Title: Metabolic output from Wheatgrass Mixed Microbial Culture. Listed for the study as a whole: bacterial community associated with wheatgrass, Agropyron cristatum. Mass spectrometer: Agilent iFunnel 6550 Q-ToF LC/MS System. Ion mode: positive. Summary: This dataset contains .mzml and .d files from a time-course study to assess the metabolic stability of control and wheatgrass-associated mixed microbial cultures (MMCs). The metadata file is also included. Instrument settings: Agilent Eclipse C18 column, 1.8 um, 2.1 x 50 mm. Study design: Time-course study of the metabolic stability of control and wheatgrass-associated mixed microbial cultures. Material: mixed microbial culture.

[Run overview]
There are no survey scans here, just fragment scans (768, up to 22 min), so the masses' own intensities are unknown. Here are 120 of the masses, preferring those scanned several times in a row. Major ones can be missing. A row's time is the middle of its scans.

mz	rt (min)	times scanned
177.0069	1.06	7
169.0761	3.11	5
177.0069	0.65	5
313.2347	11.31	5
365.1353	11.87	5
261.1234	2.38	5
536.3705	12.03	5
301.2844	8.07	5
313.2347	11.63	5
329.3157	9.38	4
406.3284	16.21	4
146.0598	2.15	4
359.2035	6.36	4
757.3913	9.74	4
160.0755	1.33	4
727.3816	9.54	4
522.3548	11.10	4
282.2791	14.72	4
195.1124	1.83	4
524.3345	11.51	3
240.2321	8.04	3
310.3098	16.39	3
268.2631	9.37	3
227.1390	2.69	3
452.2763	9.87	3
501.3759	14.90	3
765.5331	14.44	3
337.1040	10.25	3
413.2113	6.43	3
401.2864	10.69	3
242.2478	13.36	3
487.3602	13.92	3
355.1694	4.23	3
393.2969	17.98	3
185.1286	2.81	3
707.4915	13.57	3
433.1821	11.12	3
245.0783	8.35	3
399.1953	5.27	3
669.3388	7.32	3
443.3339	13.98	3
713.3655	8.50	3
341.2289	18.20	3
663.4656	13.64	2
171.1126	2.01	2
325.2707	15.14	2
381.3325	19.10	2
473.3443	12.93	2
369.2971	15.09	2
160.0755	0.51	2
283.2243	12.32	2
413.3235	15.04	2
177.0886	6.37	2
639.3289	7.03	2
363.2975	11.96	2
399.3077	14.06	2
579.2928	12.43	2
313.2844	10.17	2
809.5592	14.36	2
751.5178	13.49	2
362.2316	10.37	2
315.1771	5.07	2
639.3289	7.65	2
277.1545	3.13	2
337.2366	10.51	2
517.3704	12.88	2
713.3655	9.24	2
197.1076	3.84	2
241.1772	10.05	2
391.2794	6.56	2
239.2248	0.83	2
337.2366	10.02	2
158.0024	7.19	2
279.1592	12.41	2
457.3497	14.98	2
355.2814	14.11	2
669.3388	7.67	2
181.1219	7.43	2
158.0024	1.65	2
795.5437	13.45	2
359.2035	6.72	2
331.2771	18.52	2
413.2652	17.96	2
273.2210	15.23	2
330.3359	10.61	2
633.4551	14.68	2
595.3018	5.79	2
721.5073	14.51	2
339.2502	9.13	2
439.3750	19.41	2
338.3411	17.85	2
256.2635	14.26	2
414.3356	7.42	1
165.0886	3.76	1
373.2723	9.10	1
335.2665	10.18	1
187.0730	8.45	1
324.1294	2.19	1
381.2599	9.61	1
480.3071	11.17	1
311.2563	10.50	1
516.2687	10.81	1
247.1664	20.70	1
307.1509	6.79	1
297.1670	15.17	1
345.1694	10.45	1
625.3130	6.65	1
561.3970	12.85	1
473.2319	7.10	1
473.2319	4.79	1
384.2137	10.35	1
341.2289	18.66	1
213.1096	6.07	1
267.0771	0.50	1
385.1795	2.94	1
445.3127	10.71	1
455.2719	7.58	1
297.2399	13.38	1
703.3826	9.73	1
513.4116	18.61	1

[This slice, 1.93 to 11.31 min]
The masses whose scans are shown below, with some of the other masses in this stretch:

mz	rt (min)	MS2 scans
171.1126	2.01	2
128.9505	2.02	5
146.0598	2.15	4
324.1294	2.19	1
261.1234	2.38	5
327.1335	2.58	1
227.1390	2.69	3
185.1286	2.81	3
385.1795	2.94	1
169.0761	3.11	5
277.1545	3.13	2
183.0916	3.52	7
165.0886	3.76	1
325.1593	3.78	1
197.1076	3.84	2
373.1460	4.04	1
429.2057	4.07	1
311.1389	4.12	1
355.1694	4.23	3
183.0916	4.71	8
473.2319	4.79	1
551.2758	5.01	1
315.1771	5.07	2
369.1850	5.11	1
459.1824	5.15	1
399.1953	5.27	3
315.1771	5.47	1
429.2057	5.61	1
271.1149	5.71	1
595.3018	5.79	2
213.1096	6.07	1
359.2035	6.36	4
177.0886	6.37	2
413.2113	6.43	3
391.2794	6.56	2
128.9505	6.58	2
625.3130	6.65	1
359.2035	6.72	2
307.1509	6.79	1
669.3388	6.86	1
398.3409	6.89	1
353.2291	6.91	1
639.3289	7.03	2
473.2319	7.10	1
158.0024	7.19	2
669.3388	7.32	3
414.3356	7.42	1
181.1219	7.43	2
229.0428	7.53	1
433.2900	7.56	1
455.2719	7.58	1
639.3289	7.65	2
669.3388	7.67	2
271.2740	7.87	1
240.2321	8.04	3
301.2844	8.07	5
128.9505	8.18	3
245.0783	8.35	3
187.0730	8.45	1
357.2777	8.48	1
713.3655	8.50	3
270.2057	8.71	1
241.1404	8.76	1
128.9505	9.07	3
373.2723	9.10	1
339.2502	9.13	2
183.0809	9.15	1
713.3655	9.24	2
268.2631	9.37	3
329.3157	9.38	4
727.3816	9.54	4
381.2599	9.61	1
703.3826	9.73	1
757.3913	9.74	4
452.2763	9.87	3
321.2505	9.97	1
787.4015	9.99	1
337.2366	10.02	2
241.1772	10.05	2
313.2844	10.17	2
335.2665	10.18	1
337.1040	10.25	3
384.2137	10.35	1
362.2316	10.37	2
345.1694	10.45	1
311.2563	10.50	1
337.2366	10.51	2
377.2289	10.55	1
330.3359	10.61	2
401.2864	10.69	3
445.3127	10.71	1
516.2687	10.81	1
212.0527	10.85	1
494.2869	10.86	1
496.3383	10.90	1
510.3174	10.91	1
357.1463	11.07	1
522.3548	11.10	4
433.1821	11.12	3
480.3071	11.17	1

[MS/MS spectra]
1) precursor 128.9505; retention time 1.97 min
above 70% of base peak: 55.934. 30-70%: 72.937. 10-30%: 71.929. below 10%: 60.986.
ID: Likely inorganic or metal-containing ion. (p = 0.80)

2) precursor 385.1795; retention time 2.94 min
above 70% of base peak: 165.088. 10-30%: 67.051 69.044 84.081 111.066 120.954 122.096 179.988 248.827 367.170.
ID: By mass alone: 122.096 C8H12N+, 111.066 C4H7N4+, 84.081 C5H10N+, 69.044 C3H5N2+.

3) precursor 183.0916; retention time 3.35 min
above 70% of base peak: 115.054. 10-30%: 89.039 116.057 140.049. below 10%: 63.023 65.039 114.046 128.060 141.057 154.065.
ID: Likely Harman, Cc1nccc2c1[nH]c1ccccc12 (C12H10N2, [M+H]+). (p = 0.81).
Annotated peaks: m/z 63.023 C5H3+ | m/z 65.039 C5H5+ | m/z 89.039 C7H5+ | m/z 115.054 C9H7+ | m/z 140.049 C10H6N+ | m/z 154.065 C11H8N+
Chance of each structure for C12H10N2 [M+H]+: Harman, Cc1nccc2c1[nH]c1ccccc12 81% | not listed 19%

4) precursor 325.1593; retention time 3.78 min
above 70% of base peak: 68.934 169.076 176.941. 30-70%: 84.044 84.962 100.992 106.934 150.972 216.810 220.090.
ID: By mass alone: 84.044 C4H6NO+. Commonly read as 84.044 (glutamate or glutamine fragment), though other structures fit.

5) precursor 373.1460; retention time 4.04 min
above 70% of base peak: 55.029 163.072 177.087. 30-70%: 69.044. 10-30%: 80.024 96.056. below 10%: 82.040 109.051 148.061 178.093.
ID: Candidate ion formulas, none certain: C13H21N6O7+ 0.10. By mass alone: 82.040 C3H4N3+, 80.024 C3H2N3+, 69.044 C3H5N2+, 55.029 C2H3N2+.

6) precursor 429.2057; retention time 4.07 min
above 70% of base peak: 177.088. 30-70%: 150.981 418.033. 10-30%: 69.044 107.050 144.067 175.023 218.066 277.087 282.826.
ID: By mass alone: 69.044 C3H5N2+.

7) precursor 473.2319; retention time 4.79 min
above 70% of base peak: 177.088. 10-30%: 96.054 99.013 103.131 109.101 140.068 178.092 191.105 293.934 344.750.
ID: By mass alone: 109.101 C8H13+.

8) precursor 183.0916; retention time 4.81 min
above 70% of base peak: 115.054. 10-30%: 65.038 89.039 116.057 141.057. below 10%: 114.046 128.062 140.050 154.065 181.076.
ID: Likely Harman, Cc1nccc2c1[nH]c1ccccc12 (C12H10N2, [M+H]+). (p = 0.80). Class: Harmala alkaloids.
Annotated peaks: m/z 65.038 C5H5+ | m/z 89.039 C7H5+ | m/z 115.054 C9H7+ | m/z 140.050 C10H6N+ | m/z 141.057 C10H7N+• | m/z 154.065 C11H8N+
Chance of each structure for C12H10N2 [M+H]+: Harman, Cc1nccc2c1[nH]c1ccccc12 80% | not listed 20%

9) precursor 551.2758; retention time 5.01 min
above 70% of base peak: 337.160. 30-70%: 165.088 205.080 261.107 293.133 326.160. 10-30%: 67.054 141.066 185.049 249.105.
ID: By mass alone: 141.066 C6H9N2O2+, 67.054 C5H7+.

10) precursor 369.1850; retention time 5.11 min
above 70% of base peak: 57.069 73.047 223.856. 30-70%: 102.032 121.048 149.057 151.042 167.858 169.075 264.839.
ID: By mass alone: 57.069 C4H9+.

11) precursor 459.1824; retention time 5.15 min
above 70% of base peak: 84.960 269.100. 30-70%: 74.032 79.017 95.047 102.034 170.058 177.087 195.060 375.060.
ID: By mass alone: 102.034 C7H4N+, 79.017 C5H3O+.

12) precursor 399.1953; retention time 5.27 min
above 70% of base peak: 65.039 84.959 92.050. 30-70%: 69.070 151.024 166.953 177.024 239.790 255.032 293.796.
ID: By mass alone: 92.050 C6H6N+, 69.070 C5H9+, 65.039 C5H5+.

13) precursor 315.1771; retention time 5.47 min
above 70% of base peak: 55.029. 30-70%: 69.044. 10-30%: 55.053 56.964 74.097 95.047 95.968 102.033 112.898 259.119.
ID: By mass alone: 74.097 C4H12N+, 69.044 C3H5N2+, 55.053 C4H7+, 55.029 C2H3N2+.

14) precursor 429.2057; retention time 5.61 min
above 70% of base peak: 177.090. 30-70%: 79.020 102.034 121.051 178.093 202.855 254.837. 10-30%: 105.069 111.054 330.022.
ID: By mass alone: 105.069 C8H9+, 102.034 C7H4N+.

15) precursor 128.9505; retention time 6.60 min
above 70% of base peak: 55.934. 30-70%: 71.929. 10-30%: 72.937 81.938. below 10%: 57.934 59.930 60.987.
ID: Likely inorganic or metal-containing ion. (p = 0.80)

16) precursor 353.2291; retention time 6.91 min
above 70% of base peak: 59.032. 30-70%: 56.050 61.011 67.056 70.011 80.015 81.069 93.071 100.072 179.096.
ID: By mass alone: 81.069 C6H9+, 56.050 C3H6N+.

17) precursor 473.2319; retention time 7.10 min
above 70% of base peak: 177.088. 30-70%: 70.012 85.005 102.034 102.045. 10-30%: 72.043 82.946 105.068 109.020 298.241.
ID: No annotation.

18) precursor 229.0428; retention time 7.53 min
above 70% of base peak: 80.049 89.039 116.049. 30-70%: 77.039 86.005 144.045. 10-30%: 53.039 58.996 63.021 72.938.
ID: C12H9N2OS+; most likely C12H8N2OS as [M+H]+. No structure assigned. (p = 0.78).
Annotated peaks: m/z 53.039 C4H5+ | m/z 77.039 C6H5+ | m/z 86.005 C3H4NS+ | m/z 89.039 C7H5+ | m/z 116.049 C8H6N+ | m/z 144.045 C9H6NO+
Chance of each structure for C12H8N2OS [M+H]+: Indothiazinone, O=C(c1nccs1)c1c[nH]c2ccccc12 39% | not listed 61%

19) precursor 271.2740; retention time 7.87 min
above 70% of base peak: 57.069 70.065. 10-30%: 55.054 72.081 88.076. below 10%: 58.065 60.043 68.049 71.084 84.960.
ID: C16H35N2O+; most likely C16H34N2O as [M+H]+. No structure assigned. (p = 0.82).
Annotated peaks: m/z 55.054 C4H7+ | m/z 57.069 C4H9+ | m/z 58.065 C3H8N+ | m/z 60.043 C2H6NO+ | m/z 68.049 C4H6N+ | m/z 70.065 C4H8N+ | m/z 71.084 C5H11+ | m/z 72.081 C4H10N+ | m/z 88.076 C4H10NO+

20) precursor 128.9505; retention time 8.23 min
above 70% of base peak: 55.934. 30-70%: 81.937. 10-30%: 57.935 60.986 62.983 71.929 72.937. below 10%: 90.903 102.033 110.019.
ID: Likely inorganic or metal-containing ion. (p = 0.80)

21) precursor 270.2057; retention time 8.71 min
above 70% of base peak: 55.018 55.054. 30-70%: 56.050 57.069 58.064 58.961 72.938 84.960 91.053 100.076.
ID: Best ion formula, uncertain: C15H28NO3+. (p = 0.89).
Annotated peaks: m/z 55.018 C3H3O+ | m/z 55.054 C4H7+ | m/z 56.050 C3H6N+ | m/z 57.069 C4H9+ | m/z 58.064 C3H8N+ | m/z 100.076 C5H10NO+

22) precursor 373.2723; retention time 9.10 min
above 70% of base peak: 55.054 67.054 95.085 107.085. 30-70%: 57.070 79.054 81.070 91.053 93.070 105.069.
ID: Best ion formula, uncertain: C24H37O3+. (p = 0.55).
Annotated peaks: m/z 55.054 C4H7+ | m/z 57.070 C4H9+ | m/z 67.054 C5H7+ | m/z 79.054 C6H7+ | m/z 81.070 C6H9+ | m/z 93.070 C7H9+ | m/z 95.085 C7H11+ | m/z 105.069 C8H9+ | m/z 107.085 C8H11+

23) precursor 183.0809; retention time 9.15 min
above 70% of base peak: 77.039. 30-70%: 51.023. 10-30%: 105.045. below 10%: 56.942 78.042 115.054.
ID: C13H11O+; most likely C13H10O as [M+H]+. No structure assigned. (p = 0.84).
Annotated peaks: m/z 51.023 C4H3+ | m/z 77.039 C6H5+ | m/z 115.054 C9H7+
Chance of each structure for C13H10O [M+H]+: Benzophenone, O=C(c1ccccc1)c1ccccc1 22% | not listed 78%

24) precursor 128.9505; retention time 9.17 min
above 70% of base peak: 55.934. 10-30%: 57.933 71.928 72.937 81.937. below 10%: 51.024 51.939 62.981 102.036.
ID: Likely inorganic or metal-containing ion. (p = 0.80)

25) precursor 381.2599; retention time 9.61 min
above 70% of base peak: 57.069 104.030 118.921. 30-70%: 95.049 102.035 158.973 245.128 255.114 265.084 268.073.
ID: By mass alone: 95.049 C6H7O+, 57.069 C4H9+.

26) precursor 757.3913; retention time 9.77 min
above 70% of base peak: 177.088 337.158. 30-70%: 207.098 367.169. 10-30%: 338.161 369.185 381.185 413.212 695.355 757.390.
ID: Candidate ion formulas, none certain: C35H62N2NaO12S+ 0.15.

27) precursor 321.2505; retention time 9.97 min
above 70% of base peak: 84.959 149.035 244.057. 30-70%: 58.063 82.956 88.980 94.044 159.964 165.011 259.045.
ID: Not annotated.

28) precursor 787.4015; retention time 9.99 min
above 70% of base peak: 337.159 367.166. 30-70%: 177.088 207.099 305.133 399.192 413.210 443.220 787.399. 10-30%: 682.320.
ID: No confident match or formula.

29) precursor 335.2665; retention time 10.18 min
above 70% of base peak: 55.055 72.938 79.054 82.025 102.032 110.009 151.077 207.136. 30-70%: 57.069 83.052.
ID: Composition C18H36N2NaO2+; not identified further. This ion alone may not settle the call. Some main peaks are unassigned, so the spectrum may be mixed.

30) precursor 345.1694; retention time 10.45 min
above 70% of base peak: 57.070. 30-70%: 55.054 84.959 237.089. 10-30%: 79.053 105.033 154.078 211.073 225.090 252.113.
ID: Composition C20H25O5+; not identified further. Some main peaks are unassigned, so the spectrum may be mixed.

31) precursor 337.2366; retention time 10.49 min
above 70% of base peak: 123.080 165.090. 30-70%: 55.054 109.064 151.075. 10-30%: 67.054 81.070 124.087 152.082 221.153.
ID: Composition C20H33O4+; not identified further. (p = 0.94).
Annotated peaks: m/z 55.054 C4H7+ | m/z 67.054 C5H7+ | m/z 81.070 C6H9+ | m/z 109.064 C7H9O+ | m/z 123.080 C8H11O+ | m/z 151.075 C9H11O2+ | m/z 152.082 C9H12O2+• | m/z 165.090 C10H13O2+ | m/z 221.153 C14H21O2+

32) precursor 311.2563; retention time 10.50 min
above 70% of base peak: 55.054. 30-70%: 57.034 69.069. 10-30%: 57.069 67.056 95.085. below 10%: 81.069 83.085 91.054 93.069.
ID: By mass alone: 95.085 C7H11+, 91.054 C7H7+, 83.085 C6H11+, 69.069 C5H9+, 57.034 C3H5O+, 55.054 C4H7+.

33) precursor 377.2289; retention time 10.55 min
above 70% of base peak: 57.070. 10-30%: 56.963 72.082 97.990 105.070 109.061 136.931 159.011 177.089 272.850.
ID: By mass alone: 105.070 C8H9+, 57.070 C4H9+.

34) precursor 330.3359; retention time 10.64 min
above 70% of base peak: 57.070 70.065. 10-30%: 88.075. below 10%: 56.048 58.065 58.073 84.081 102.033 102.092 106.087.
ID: Composition C20H44NO2+; not identified further. (p = 0.97).
Annotated peaks: m/z 57.070 C4H9+

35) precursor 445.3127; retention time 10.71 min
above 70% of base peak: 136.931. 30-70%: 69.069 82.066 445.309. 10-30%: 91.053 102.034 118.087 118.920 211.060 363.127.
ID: By mass alone: 102.034 C7H4N+, 82.066 C5H8N+.

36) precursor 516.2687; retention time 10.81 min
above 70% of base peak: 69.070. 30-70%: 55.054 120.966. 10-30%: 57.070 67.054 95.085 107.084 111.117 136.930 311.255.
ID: Tentatively the lipid PC 15:1 (C23H44NO8P, [M+Na]+). This ion alone may not settle the call. (p = 0.68).
Annotated peaks: m/z 55.054 C4H7+ | m/z 57.070 C4H9+ | m/z 67.054 C5H7+ | m/z 69.070 C5H9+ | m/z 95.085 C7H11+ | m/z 107.084 C8H11+ | m/z 111.117 C8H15+ | m/z 311.255 C17H36NaO3+

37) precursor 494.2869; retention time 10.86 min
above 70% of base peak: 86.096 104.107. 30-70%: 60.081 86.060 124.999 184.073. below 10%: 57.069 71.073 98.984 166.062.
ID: Appears at about the same time as scan 36, and together they fit one molecule, C23H44NO8P, as [M+Na]+ there and [M+H]+ here. So this ion is probably C23H45NO8P+.
Annotated peaks: m/z 57.069 C4H9+ | m/z 60.081 C3H10N+ | m/z 86.060 C4H8NO+ | m/z 86.096 C5H12N+ | m/z 98.984 H4O4P+ | m/z 104.107 C5H14NO+ | m/z 124.999 C2H6O4P+ | m/z 166.062 C5H13NO3P+ | m/z 184.073 C5H15NO4P+

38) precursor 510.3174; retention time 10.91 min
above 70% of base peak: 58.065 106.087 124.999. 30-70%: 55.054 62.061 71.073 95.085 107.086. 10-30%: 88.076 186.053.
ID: By mass alone: 106.087 C4H12NO2+, 95.085 C7H11+, 58.065 C3H8N+, 55.054 C4H7+.

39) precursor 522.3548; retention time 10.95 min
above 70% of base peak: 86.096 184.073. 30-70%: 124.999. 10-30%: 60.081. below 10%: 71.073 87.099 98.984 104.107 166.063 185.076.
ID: [M+H]+ of LPC 18:1, C26H52NO7P (rule-based lipid annotation).
Annotated peaks: m/z 60.081 C3H10N+ | m/z 86.096 C5H12N+ | m/z 98.984 H4O4P+ | m/z 104.107 C5H14NO+ | m/z 124.999 C2H6O4P+ | m/z 166.063 C5H13NO3P+ | m/z 184.073 C5H15NO4P+

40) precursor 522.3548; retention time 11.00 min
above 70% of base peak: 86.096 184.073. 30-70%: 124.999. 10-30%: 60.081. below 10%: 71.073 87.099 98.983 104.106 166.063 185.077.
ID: Fragments are those of a lysophosphatidylcholine. Mass fits LPC 18:1, C26H52NO7P, as [M+H]+. The chain is known only by its carbons and double bonds.
Annotated peaks: m/z 60.081 C3H10N+ | m/z 86.096 C5H12N+ | m/z 98.983 H4O4P+ | m/z 104.106 C5H14NO+ | m/z 124.999 C2H6O4P+ | m/z 166.063 C5H13NO3P+ | m/z 184.073 C5H15NO4P+

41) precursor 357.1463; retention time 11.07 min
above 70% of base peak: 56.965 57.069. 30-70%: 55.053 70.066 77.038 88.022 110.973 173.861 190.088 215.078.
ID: By mass alone: 77.038 C6H5+, 57.069 C4H9+, 55.053 C4H7+.

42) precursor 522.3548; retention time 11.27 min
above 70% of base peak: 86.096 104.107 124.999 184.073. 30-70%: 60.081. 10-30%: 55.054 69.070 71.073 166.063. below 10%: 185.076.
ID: lysophosphatidylcholine; LPC 18:1; C26H52NO7P; [M+H]+.
Annotated peaks: m/z 55.054 C4H7+ | m/z 60.081 C3H10N+ | m/z 69.070 C5H9+ | m/z 86.096 C5H12N+ | m/z 104.107 C5H14NO+ | m/z 124.999 C2H6O4P+ | m/z 166.063 C5H13NO3P+ | m/z 184.073 C5H15NO4P+

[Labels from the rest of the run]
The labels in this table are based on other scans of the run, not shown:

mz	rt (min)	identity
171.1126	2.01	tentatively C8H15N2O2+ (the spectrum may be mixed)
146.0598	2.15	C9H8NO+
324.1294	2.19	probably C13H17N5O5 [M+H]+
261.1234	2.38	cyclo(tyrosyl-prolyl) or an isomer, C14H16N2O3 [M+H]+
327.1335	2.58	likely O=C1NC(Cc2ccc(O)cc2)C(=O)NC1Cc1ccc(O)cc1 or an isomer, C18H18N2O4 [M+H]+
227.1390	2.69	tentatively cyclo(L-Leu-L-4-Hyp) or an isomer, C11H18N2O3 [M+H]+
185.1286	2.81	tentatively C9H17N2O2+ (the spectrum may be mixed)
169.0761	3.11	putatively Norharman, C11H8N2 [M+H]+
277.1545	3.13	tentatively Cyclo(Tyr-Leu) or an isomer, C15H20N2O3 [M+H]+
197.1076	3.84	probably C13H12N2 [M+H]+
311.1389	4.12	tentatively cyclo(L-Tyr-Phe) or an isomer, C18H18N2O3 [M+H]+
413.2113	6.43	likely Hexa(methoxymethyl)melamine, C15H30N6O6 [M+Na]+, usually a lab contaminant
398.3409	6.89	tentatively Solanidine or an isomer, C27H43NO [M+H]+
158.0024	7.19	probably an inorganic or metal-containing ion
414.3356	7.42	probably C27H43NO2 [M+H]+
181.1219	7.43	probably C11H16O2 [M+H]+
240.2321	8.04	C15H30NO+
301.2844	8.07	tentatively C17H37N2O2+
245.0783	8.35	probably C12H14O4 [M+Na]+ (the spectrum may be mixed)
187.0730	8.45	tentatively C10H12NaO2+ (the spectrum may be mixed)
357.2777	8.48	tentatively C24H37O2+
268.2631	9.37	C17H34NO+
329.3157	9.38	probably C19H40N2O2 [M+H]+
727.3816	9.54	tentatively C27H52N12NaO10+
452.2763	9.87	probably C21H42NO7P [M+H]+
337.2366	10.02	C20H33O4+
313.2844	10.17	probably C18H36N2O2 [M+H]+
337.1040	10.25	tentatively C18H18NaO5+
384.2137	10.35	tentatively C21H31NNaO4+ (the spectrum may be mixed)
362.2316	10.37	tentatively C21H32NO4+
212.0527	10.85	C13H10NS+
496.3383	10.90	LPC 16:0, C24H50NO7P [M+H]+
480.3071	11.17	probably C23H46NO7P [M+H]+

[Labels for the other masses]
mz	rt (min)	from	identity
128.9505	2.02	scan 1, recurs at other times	probably an inorganic or metal-containing ion (perhaps background, or a peak's tail)
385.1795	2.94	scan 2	unassigned
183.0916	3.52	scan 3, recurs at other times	likely Harman, C12H10N2 [M+H]+ (perhaps background, or a peak's tail)
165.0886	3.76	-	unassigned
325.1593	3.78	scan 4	unassigned
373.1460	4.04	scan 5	unassigned
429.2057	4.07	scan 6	unassigned
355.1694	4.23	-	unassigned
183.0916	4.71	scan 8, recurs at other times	likely Harman, C12H10N2 [M+H]+ (perhaps background, or a peak's tail)
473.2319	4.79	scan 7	unassigned
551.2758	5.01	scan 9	unassigned
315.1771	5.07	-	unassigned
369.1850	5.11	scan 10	unassigned
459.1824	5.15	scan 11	unassigned
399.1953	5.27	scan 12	unassigned
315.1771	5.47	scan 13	unassigned
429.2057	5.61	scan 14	unassigned
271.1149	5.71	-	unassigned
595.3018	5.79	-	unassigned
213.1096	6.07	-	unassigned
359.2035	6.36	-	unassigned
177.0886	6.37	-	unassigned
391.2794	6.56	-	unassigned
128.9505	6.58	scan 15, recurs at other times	probably an inorganic or metal-containing ion (perhaps background, or a peak's tail)
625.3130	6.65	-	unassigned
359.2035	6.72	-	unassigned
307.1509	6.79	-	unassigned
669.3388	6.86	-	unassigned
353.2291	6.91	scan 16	unassigned
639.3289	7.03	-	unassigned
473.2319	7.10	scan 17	unassigned
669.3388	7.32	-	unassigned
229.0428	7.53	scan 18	probably C12H8N2OS [M+H]+
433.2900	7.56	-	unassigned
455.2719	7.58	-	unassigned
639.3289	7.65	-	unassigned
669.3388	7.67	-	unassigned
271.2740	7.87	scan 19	probably C16H34N2O [M+H]+
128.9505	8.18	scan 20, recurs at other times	probably an inorganic or metal-containing ion (perhaps background, or a peak's tail)
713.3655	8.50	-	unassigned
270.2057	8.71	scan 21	tentatively C15H28NO3+
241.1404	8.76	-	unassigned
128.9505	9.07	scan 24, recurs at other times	probably an inorganic or metal-containing ion (perhaps background, or a peak's tail)
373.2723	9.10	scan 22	tentatively C24H37O3+
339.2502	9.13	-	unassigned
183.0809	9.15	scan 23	probably C13H10O [M+H]+
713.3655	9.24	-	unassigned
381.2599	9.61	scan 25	unassigned
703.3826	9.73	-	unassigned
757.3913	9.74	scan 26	unassigned
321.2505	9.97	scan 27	unassigned
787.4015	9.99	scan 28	unassigned
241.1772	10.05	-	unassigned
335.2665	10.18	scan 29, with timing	probably [M+Na]+ of the molecule that gives 313.2844 (C18H36N2O2)
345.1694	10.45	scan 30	probably C20H25O5+ (the spectrum may be mixed)
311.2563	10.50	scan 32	unassigned
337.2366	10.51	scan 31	C20H33O4+
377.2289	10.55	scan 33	unassigned
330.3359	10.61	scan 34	C20H44NO2+
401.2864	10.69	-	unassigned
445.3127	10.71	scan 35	unassigned
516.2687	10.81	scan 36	tentatively PC 15:1, C23H44NO8P [M+Na]+
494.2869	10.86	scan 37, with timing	probably [M+H]+ of the molecule that gives 516.2687 (tentatively PC 15:1)
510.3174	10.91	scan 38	unassigned
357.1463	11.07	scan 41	unassigned
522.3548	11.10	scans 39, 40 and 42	LPC 18:1, C26H52NO7P [M+H]+
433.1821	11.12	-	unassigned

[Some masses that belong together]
- At 10.17 min, 2 masses probably come from one molecule, C18H36N2O2: 313.2844 [M+H]+ and 335.2665 [M+Na]+.
- At 10.81 min, 2 masses probably come from one molecule, tentatively PC 15:1 (C23H44NO8P): 516.2687 [M+Na]+ and 494.2869 [M+H]+.